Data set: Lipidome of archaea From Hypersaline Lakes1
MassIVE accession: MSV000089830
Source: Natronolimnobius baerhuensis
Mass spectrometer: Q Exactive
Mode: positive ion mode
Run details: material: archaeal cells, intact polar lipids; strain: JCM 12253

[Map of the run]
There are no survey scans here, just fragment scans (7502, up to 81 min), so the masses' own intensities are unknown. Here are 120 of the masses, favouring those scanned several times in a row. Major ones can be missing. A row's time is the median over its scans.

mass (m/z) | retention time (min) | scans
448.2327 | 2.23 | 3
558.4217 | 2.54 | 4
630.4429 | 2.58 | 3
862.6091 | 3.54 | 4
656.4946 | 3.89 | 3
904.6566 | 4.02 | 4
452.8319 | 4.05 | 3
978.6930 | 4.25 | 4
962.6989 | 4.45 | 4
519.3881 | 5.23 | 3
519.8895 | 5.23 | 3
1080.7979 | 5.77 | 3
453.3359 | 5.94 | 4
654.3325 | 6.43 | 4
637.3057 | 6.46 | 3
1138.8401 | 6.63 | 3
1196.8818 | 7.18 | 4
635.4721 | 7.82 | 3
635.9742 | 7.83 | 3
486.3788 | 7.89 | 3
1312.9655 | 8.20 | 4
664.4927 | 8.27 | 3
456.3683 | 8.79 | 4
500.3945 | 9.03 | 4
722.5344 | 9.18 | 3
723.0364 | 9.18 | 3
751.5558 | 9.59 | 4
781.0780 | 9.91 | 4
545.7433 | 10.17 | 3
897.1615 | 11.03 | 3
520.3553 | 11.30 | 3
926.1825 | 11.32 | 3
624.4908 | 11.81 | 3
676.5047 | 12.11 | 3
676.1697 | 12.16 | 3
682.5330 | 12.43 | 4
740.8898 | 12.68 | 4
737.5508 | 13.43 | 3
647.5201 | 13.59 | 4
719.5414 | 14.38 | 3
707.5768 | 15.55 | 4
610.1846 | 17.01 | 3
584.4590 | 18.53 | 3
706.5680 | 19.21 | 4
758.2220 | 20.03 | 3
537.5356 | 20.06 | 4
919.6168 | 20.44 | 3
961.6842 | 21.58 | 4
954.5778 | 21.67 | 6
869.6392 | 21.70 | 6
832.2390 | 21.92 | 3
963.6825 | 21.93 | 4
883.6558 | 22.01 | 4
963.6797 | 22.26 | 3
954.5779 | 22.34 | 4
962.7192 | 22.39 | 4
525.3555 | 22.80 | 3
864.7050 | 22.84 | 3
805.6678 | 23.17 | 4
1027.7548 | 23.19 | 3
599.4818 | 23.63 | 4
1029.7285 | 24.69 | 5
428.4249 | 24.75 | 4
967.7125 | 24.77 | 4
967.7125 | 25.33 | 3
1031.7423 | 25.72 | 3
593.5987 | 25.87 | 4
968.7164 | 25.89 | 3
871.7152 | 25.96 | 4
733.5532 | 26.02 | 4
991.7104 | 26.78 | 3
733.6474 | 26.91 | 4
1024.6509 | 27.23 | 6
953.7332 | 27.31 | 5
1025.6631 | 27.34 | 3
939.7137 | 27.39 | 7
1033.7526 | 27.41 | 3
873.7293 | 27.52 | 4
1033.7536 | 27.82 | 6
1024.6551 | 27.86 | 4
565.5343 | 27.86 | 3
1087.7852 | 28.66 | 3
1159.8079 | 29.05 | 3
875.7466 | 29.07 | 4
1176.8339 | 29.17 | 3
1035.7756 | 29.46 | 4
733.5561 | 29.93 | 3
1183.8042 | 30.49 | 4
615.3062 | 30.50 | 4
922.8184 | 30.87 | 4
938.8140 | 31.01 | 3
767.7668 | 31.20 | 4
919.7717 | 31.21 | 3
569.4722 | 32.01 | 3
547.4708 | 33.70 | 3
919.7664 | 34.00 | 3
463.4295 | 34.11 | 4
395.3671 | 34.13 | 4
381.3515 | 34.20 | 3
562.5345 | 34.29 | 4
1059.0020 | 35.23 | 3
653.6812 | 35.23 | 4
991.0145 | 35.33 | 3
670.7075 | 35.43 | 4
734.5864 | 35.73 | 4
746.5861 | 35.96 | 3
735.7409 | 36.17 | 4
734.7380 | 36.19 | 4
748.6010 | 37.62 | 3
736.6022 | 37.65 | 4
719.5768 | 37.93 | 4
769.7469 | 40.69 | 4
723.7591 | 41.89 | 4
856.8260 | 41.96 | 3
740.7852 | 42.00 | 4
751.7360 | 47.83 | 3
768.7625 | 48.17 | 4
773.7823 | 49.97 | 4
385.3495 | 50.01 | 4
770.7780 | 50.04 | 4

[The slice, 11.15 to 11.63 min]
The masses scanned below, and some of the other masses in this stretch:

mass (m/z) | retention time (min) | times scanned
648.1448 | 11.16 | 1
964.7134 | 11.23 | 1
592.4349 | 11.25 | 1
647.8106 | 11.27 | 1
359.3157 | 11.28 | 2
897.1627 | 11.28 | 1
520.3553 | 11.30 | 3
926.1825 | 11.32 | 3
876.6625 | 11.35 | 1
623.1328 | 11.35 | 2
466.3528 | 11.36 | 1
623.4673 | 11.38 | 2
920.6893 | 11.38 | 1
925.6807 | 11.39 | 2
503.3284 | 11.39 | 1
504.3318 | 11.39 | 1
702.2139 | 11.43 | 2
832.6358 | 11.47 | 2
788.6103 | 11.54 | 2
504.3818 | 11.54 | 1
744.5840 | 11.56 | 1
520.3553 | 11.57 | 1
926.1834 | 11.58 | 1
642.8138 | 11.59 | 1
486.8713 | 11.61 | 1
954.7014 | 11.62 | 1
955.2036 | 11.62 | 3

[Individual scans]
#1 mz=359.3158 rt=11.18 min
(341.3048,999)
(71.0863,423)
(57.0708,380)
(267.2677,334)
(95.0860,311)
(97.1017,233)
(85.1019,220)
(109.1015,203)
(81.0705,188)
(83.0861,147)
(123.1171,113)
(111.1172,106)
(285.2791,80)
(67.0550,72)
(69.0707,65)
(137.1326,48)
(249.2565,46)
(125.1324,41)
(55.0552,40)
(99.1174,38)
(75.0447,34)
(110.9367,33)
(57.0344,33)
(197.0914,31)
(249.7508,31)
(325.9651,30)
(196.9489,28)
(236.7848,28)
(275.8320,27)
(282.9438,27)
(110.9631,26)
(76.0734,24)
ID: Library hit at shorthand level: MG 18:0 | C21H42O4 | [M+H]+. Branching and the place of the chain on the backbone are not determined. Compound class: monoacylglycerol.
Fragment ions: 285.2791: C18H37O2+ (C3H6O2 lost); 137.1326: C10H17+; 125.1324: C9H17+; 123.1171: C9H15+; 111.1172: C8H15+; 109.1015: C8H13+; 99.1174: C7H15+; 97.1017: C7H13+; 95.0860: C7H11+; 85.1019: C6H13+; 83.0861: C6H11+; 81.0705: C6H9+; 75.0447: C3H7O2+; 71.0863: C5H11+; 69.0707: C5H9+; 67.0550: C5H7+; 57.0708: C4H9+; 57.0344: C3H5O+; 55.0552: C4H7+

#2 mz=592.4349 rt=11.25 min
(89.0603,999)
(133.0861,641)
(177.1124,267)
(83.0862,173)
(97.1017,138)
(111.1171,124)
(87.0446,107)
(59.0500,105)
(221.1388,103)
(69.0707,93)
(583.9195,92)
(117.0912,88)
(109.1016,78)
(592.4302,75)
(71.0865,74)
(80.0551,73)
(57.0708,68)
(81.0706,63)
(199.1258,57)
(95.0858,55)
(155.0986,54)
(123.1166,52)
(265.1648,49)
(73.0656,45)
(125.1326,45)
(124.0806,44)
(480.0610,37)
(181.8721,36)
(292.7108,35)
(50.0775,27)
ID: Low-mass fragments fit 133.0861 C6H13O3+, 117.0912 C6H13O2+, 111.1171 C8H15+, 109.1016 C8H13+, 97.1017 C7H13+, 95.0858 C7H11+, 89.0603 C4H9O2+, 87.0446 C4H7O2+, 83.0862 C6H11+, 81.0706 C6H9+, 69.0707 C5H9+. Tentative formulas, best first: C31H63NO7P+, score 0.33. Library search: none.

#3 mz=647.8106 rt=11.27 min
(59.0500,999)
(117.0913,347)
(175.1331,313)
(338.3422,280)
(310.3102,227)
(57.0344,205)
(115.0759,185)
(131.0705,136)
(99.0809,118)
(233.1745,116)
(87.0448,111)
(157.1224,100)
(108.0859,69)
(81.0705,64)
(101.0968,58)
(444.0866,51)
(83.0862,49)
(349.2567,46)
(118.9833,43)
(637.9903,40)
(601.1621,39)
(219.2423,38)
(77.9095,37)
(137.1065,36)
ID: Low-mass fragments fit 131.0705 C6H11O3+, 117.0913 C6H13O2+, 115.0759 C6H11O2+, 101.0968 C6H13O+, 99.0809 C6H11O+, 87.0448 C4H7O2+, 81.0705 C6H9+. No confident formula. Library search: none.

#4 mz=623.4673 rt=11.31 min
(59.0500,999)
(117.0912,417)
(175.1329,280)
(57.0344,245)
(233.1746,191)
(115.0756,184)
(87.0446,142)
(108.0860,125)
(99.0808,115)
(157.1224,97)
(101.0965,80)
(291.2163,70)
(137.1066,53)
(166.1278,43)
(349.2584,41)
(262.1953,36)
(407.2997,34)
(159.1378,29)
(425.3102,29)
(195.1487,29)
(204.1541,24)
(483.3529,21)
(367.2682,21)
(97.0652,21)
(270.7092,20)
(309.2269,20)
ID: Low-mass fragments fit 117.0912 C6H13O2+, 115.0756 C6H11O2+, 101.0965 C6H13O+, 99.0808 C6H11O+, 87.0446 C4H7O2+. No confident formula. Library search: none.

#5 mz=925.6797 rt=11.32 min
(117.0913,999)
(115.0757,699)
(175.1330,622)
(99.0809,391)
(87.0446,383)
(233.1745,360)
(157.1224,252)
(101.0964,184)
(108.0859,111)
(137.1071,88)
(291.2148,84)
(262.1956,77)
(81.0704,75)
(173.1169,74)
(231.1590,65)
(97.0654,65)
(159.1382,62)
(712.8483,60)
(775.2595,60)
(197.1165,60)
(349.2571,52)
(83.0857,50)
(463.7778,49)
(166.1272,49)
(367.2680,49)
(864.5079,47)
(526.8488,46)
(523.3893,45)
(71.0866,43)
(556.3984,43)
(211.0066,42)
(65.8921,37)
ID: Low-mass fragments fit 159.1382 C9H19O2+, 117.0913 C6H13O2+, 115.0757 C6H11O2+, 101.0964 C6H13O+, 99.0809 C6H11O+, 97.0654 C6H9O+, 87.0446 C4H7O2+, 83.0857 C6H11+, 81.0704 C6H9+. No confident formula. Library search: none.

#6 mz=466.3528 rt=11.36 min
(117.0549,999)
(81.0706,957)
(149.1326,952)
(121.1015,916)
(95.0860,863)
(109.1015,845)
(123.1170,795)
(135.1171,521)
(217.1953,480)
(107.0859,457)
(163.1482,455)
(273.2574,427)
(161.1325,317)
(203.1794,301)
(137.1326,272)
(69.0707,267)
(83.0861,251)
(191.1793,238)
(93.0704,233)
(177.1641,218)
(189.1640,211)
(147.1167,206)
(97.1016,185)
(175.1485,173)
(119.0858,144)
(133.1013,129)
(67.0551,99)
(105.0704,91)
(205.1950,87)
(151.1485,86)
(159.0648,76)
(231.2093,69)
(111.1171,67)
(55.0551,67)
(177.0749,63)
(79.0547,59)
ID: Ion formula C27H48NO5+; adduct and structure open. Confidence 1.00. Class: Prenol lipids.
Fragment ions: 217.1953: C16H25+; 205.1950: C15H25+; 203.1794: C15H23+; 191.1793: C14H23+; 189.1640: C14H21+; 177.1641: C13H21+; 175.1485: C13H19+; 163.1482: C12H19+; 161.1325: C12H17+; 159.0648: C7H11O4+; 151.1485: C11H19+; 149.1326: C11H17+; 147.1167: C11H15+; 137.1326: C10H17+; 135.1171: C10H15+; 133.1013: C10H13+; 123.1170: C9H15+; 121.1015: C9H13+; 119.0858: C9H11+; 117.0549: C5H9O3+; 111.1171: C8H15+; 109.1015: C8H13+; 107.0859: C8H11+; 105.0704: C8H9+; 97.1016: C7H13+; 95.0860: C7H11+; 93.0704: C7H9+; 83.0861: C6H11+; 81.0706: C6H9+; 79.0547: C6H7+; 69.0707: C5H9+; 67.0551: C5H7+; 55.0551: C4H7+

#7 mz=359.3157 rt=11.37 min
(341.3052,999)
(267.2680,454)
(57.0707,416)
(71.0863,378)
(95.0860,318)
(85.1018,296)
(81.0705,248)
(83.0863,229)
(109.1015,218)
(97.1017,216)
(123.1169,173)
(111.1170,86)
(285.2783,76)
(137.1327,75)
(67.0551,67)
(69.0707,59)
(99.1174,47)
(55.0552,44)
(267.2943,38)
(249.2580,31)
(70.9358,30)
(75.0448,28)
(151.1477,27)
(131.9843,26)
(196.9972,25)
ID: Lipid MG 18:0 (C21H42O4, [M+H]+), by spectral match. (monoacylglycerol).
Fragment ions: 341.3052: C21H41O3+ (H2O lost); 249.2580: C18H33+; 137.1327: C10H17+; 123.1169: C9H15+; 111.1170: C8H15+; 109.1015: C8H13+; 99.1174: C7H15+; 97.1017: C7H13+; 95.0860: C7H11+; 85.1018: C6H13+; 83.0863: C6H11+; 81.0705: C6H9+; 75.0448: C3H7O2+; 71.0863: C5H11+; 69.0707: C5H9+; 67.0551: C5H7+; 57.0707: C4H9+; 55.0552: C4H7+

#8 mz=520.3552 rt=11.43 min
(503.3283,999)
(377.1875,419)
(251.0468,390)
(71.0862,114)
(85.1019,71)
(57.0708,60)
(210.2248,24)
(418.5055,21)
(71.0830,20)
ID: Likely formula C30H47O4P ([M+NH4]+, ion C30H51NO4P+).

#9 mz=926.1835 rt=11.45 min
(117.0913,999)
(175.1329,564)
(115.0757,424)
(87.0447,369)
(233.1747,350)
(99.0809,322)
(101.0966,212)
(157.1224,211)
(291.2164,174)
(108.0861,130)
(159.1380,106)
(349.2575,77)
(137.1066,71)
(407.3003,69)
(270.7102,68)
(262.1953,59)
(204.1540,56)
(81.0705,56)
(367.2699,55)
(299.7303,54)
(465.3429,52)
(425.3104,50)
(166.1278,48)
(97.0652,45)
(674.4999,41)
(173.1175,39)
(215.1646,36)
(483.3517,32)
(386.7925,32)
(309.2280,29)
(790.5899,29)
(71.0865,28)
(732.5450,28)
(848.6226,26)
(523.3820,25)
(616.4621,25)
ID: Low-mass fragments fit 117.0913 C6H13O2+, 115.0757 C6H11O2+, 101.0966 C6H13O+, 99.0809 C6H11O+, 87.0447 C4H7O2+, 81.0705 C6H9+. No confident formula. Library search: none.

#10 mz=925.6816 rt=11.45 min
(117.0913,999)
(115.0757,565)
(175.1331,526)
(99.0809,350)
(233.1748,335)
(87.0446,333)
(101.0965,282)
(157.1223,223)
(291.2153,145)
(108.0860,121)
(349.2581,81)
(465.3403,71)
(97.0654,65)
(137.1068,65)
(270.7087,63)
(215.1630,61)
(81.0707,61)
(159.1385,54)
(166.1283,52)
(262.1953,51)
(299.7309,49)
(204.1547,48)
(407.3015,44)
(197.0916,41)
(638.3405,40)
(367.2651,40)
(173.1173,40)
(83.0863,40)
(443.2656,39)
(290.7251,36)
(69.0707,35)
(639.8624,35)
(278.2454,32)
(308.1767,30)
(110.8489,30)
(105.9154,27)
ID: Low-mass fragments fit 159.1385 C9H19O2+, 117.0913 C6H13O2+, 115.0757 C6H11O2+, 101.0965 C6H13O+, 99.0809 C6H11O+, 97.0654 C6H9O+, 87.0446 C4H7O2+, 81.0707 C6H9+. No confident formula. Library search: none.

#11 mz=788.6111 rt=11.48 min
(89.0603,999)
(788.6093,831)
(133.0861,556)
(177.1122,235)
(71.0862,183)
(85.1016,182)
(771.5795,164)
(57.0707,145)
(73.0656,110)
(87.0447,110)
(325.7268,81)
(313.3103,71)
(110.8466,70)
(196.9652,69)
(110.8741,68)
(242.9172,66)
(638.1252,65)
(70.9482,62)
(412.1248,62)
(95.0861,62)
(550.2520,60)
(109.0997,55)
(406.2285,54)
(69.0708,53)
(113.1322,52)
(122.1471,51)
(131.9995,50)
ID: Likely formula C40H82O13 ([M+NH4]+, ion C40H86NO13+). Confidence 0.94. Class: Organooxygen compounds.
Fragment ions: 788.6093: C40H86NO13+ (precursor); 313.3103: C20H41O2+; 177.1122: C8H17O4+; 133.0861: C6H13O3+; 113.1322: C8H17+; 95.0861: C7H11+; 89.0603: C4H9O2+; 87.0447: C4H7O2+; 85.1016: C6H13+; 73.0656: C4H9O+; 71.0862: C5H11+; 69.0708: C5H9+; 57.0707: C4H9+
Ranked candidates for C40H82O13 [M+NH4]+: 0.48 CCCCCCCCCCCCCCCCOCCOCCOCCOCCOCCOCCOCCOCCOCCOCCOCCOCCO; 0.03 CCCCCCCCCCCCC(CC)COCCOCCOCCOCCOCCOCCOCCOCCOCCOCCOCCOCCO; 0.49 something else

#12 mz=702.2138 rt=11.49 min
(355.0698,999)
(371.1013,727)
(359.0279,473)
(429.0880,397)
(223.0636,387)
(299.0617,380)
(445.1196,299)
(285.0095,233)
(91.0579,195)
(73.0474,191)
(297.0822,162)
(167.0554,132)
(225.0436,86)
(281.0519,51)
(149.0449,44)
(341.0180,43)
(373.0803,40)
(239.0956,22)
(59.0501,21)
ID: Reads as siloxane background ion. Confidence 0.95.

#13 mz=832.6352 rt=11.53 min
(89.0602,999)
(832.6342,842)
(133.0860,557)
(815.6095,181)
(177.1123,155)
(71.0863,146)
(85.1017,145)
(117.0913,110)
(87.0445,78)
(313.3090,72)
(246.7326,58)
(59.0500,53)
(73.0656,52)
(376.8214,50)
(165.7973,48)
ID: Likely formula C42H86O14 ([M+NH4]+, ion C42H90NO14+). Confidence 0.92. Class: Organooxygen compounds.
Fragment ions: 832.6342: C42H90NO14+ (precursor); 177.1123: C8H17O4+; 133.0860: C6H13O3+; 117.0913: C6H13O2+; 89.0602: C4H9O2+; 87.0445: C4H7O2+; 85.1017: C6H13+; 73.0656: C4H9O+; 71.0863: C5H11+; 59.0500: C3H7O+

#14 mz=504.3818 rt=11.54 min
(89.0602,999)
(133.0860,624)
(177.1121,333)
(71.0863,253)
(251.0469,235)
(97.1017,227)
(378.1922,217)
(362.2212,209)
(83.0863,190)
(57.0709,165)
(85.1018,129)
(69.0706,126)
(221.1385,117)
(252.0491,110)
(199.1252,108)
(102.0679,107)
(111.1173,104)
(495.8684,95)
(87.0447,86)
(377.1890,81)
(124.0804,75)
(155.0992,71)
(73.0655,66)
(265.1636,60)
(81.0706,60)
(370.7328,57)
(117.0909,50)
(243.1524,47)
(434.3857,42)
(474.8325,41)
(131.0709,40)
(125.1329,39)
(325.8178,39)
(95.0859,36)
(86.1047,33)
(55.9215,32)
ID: Low-mass fragments fit 133.0860 C6H13O3+, 111.1173 C8H15+, 97.1017 C7H13+, 89.0602 C4H9O2+, 87.0447 C4H7O2+, 85.1018 C6H13+, 83.0863 C6H11+, 81.0706 C6H9+, 73.0655 C4H9O+, 71.0863 C5H11+, 69.0706 C5H9+. No confident formula. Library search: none.

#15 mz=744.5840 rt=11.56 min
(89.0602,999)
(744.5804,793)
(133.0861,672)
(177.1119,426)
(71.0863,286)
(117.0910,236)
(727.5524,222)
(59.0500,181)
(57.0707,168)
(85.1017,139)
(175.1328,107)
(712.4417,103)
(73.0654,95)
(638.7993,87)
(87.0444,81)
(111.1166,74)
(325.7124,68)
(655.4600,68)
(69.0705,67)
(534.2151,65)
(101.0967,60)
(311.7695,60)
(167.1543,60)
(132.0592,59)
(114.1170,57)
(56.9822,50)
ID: Low-mass fragments fit 133.0861 C6H13O3+, 117.0910 C6H13O2+, 101.0967 C6H13O+, 89.0602 C4H9O2+, 87.0444 C4H7O2+, 85.1017 C6H13+, 73.0654 C4H9O+, 71.0863 C5H11+, 69.0705 C5H9+. No confident formula. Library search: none.

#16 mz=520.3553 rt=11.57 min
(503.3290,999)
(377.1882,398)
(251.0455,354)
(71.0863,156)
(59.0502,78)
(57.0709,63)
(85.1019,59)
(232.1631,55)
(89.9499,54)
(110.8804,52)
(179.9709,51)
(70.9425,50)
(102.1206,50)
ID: Low-mass fragments fit 85.1019 C6H13+, 71.0863 C5H11+. Tentative formulas, best first: C32H46N3O3+, score 0.24. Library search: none.

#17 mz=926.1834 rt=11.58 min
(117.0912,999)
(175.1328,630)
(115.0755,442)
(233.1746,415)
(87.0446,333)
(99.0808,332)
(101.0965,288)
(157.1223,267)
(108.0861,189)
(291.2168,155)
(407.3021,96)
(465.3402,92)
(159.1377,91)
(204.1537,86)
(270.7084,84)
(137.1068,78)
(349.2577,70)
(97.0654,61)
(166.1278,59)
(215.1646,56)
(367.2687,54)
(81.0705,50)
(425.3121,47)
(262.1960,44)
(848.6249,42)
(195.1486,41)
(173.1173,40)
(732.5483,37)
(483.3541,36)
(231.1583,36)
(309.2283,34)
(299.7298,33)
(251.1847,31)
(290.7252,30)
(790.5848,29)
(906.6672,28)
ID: Low-mass fragments fit 117.0912 C6H13O2+, 115.0755 C6H11O2+, 101.0965 C6H13O+, 99.0808 C6H11O+, 97.0654 C6H9O+, 87.0446 C4H7O2+, 81.0705 C6H9+. No confident formula. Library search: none.

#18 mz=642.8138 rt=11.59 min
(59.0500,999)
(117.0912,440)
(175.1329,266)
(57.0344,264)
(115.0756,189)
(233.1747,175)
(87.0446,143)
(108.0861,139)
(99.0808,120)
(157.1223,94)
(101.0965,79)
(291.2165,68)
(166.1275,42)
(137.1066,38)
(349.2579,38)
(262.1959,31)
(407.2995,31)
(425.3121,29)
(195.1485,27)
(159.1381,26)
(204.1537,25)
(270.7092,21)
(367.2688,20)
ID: Low-mass fragments fit 117.0912 C6H13O2+, 115.0756 C6H11O2+, 101.0965 C6H13O+, 99.0808 C6H11O+, 87.0446 C4H7O2+. No confident formula. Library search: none.

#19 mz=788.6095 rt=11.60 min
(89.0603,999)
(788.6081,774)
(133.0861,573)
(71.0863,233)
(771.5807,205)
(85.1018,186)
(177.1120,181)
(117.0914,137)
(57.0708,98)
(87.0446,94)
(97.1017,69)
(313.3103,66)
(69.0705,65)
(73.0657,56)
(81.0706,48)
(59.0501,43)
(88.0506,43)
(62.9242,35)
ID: Tentatively CCCCCCCCCCCCCCCCOCCOCCOCCOCCOCCOCCOCCOCCOCCOCCOCCOCCO or a related isomer (C40H82O13, [M+NH4]+). Confidence 0.51. Class: Organooxygen compounds.
Fragment ions: 788.6081: C40H86NO13+ (precursor); 313.3103: C20H41O2+; 177.1120: C8H17O4+; 133.0861: C6H13O3+; 117.0914: C6H13O2+; 97.1017: C7H13+; 89.0603: C4H9O2+; 87.0446: C4H7O2+; 85.1018: C6H13+; 81.0706: C6H9+; 73.0657: C4H9O+; 71.0863: C5H11+; 69.0705: C5H9+; 59.0501: C3H7O+; 57.0708: C4H9+
Ranked candidates for C40H82O13 [M+NH4]+: 0.38 CCCCCCCCCCCCCCCCOCCOCCOCCOCCOCCOCCOCCOCCOCCOCCOCCOCCO; 0.05 CCCCCCCCC(CCCCCC)COCCOCCOCCOCCOCCOCCOCCOCCOCCOCCOCCOCCO; 0.04 CCCCCCCCCCCCC(CC)COCCOCCOCCOCCOCCOCCOCCOCCOCCOCCOCCOCCO; 0.53 something else

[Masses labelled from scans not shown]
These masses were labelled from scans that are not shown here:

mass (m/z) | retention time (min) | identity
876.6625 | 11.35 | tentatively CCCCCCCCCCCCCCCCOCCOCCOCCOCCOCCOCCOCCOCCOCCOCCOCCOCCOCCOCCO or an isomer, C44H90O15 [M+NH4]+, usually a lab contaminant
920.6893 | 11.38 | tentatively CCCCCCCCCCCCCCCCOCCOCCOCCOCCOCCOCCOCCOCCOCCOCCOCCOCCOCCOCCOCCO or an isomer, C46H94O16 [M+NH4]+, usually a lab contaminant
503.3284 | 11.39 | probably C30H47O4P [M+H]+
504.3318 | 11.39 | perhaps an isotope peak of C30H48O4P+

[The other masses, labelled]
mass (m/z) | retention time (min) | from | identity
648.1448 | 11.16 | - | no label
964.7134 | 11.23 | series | probably a PEG-type polymer or detergent, in a series with steps of C2H4O
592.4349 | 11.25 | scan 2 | no label
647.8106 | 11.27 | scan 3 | no label
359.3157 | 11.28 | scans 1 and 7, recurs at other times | putatively MG 18:0, C21H42O4 [M+H]+ (perhaps background, or a peak's tail)
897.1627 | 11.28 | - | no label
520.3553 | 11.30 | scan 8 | probably C30H47O4P [M+NH4]+
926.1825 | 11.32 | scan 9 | no label
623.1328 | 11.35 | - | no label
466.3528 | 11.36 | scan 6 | C27H48NO5+
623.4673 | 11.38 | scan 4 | no label
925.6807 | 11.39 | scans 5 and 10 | no label
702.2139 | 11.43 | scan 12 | probably a siloxane background ion
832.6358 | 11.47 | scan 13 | probably C42H86O14 [M+NH4]+, in a PEG-type series, so probably a contaminant
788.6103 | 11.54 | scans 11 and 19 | tentatively CCCCCCCCCCCCCCCCOCCOCCOCCOCCOCCOCCOCCOCCOCCOCCOCCOCCO or an isomer, C40H82O13 [M+NH4]+, usually a lab contaminant
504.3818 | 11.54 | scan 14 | no label
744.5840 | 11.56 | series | probably a PEG-type polymer or detergent, in a series with steps of C2H4O
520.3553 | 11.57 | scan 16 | no label
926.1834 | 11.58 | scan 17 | no label
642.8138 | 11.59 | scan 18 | no label
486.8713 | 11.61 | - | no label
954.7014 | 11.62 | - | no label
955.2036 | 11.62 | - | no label